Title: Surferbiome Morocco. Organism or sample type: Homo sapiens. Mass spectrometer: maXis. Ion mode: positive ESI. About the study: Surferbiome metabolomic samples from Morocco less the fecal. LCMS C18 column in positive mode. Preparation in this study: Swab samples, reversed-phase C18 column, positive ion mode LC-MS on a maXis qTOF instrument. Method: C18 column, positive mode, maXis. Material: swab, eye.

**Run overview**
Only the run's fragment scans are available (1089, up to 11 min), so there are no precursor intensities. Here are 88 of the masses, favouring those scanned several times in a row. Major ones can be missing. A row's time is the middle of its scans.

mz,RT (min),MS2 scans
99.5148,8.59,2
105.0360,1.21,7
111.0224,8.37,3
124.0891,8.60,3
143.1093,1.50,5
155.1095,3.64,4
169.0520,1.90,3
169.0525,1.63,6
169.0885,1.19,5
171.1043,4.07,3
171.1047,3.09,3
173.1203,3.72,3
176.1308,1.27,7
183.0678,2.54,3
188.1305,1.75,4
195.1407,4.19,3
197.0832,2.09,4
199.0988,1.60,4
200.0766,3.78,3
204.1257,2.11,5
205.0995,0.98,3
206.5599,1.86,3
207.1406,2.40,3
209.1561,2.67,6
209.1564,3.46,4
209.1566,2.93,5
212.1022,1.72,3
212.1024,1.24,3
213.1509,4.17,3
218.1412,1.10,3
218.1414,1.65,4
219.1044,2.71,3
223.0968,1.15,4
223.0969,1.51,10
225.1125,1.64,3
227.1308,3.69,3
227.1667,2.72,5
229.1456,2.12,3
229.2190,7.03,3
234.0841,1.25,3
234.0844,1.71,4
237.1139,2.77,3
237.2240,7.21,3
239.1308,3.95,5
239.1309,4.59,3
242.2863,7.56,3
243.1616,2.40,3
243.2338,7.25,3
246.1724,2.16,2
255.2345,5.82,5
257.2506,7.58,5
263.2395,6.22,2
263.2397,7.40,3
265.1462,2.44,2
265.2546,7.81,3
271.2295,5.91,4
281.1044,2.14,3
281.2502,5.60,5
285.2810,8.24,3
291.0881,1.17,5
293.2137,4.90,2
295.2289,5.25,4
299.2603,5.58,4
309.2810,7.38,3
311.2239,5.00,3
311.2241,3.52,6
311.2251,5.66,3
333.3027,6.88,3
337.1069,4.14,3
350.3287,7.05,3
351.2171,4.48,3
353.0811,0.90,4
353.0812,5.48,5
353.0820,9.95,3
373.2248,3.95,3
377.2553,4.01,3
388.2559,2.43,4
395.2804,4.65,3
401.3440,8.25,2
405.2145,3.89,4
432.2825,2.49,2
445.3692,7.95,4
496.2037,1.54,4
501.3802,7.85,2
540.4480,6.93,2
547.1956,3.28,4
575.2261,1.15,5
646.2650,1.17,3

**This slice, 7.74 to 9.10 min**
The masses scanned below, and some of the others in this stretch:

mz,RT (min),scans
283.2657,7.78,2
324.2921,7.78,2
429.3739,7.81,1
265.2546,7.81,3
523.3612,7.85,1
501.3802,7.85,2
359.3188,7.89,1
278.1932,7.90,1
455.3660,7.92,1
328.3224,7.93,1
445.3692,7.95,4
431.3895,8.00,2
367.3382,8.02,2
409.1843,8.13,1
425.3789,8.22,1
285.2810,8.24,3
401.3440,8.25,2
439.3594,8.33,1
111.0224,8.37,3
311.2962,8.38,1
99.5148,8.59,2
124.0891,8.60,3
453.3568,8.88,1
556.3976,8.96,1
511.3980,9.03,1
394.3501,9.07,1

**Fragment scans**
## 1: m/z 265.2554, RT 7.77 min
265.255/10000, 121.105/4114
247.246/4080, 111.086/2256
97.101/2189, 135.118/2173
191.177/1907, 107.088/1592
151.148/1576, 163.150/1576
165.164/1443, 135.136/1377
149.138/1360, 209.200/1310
The ion is C18H33O+.

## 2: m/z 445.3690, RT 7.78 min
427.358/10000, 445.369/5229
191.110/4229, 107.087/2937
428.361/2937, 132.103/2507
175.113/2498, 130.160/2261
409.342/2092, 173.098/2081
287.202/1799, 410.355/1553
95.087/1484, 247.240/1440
Tentative composition C29H49O3+. Confidence 0.54.
Annotated peaks: 95.087 C7H11+ | 107.087 C8H11+ | 173.098 C12H13O+ | 175.113 C12H15O+ | 191.110 C12H15O2+ | 287.202 C19H27O2+ loss of C10H22O | 427.358 C29H47O2+ loss of H2O | 445.369 C29H49O3+ precursor

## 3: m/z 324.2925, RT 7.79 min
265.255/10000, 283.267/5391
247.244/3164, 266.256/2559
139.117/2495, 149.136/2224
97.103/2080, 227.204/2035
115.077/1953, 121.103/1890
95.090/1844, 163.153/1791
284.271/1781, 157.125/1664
Tentative composition C20H38NO2+. Confidence 0.64.
Annotated peaks: 97.103 C7H13+ | 115.077 C6H11O2+ | 121.103 C9H13+ | 157.125 C9H17O2+ loss of C11H21N | 227.204 C14H27O2+ loss of C6H11N | 247.244 C18H31+ loss of C2H7NO2 | 265.255 C18H33O+ loss of C2H5NO | 283.267 C18H35O2+ loss of C2H3N

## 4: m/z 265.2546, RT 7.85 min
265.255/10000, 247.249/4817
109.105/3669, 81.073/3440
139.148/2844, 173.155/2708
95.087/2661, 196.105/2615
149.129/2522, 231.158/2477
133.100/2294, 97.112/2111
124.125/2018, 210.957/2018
Tentative composition C18H33O+. Some main peaks are unassigned, so the spectrum may be mixed.

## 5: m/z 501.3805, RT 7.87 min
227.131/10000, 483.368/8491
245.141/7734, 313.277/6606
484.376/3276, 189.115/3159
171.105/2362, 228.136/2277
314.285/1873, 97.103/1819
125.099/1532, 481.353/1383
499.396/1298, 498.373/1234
Tentative composition C28H53O7+.
Annotated peaks: 97.103 C7H13+ | 125.099 C8H13O+ | 171.105 C9H15O3+ | 189.115 C9H17O4+ | 227.131 C12H19O4+ | 245.141 C12H21O5+ | 313.277 C19H37O3+ loss of C9H16O4 | 483.368 C28H51O6+ loss of H2O

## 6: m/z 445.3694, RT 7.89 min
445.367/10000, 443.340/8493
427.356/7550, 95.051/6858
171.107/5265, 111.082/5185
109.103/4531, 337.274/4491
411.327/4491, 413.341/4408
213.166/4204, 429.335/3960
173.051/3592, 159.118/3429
Tentative composition C29H49O3+. This scan alone may not settle the call.

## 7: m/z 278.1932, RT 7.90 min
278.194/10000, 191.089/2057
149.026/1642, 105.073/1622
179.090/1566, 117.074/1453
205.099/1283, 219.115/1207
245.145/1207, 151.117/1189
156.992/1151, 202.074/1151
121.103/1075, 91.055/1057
Tentative composition C20H24N+.

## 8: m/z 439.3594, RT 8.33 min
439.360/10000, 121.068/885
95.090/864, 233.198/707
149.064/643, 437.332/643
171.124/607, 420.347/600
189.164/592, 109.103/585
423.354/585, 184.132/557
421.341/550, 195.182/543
Tentative composition C30H47O2+. This scan alone may not settle the call.

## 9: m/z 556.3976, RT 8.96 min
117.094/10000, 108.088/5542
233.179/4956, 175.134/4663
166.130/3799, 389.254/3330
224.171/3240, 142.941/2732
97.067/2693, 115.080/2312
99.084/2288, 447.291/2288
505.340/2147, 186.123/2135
No confident formula. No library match.

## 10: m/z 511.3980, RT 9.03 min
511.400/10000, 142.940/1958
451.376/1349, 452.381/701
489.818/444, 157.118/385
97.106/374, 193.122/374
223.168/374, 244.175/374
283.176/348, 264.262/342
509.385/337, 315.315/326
Losses from the precursor: C2H4O2 to 451.376. No confident formula. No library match.

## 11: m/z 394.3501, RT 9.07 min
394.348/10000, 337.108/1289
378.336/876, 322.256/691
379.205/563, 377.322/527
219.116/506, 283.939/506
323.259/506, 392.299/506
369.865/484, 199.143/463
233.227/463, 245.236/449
Losses from the precursor: NH3 to 377.322. No confident formula. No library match.

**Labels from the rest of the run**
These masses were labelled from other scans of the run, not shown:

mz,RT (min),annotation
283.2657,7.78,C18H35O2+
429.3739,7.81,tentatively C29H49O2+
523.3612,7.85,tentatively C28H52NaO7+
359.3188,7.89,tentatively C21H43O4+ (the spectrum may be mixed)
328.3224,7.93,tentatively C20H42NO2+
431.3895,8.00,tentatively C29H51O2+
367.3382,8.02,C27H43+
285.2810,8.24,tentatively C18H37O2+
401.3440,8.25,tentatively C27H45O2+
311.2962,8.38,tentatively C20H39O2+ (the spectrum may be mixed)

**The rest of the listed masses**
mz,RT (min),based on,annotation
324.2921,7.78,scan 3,tentatively C20H38NO2+
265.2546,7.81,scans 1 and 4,probably C18H33O+
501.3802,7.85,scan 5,tentatively C28H53O7+
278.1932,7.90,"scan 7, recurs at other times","tentatively C20H24N+ (perhaps background, or a peak's tail)"
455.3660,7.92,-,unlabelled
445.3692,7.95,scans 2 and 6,tentatively C29H49O3+
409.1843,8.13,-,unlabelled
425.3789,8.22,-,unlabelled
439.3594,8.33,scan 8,tentatively C30H47O2+
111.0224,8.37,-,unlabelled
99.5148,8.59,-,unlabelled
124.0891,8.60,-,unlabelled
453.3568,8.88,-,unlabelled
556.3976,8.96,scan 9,unlabelled
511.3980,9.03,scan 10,unlabelled
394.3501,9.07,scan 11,unlabelled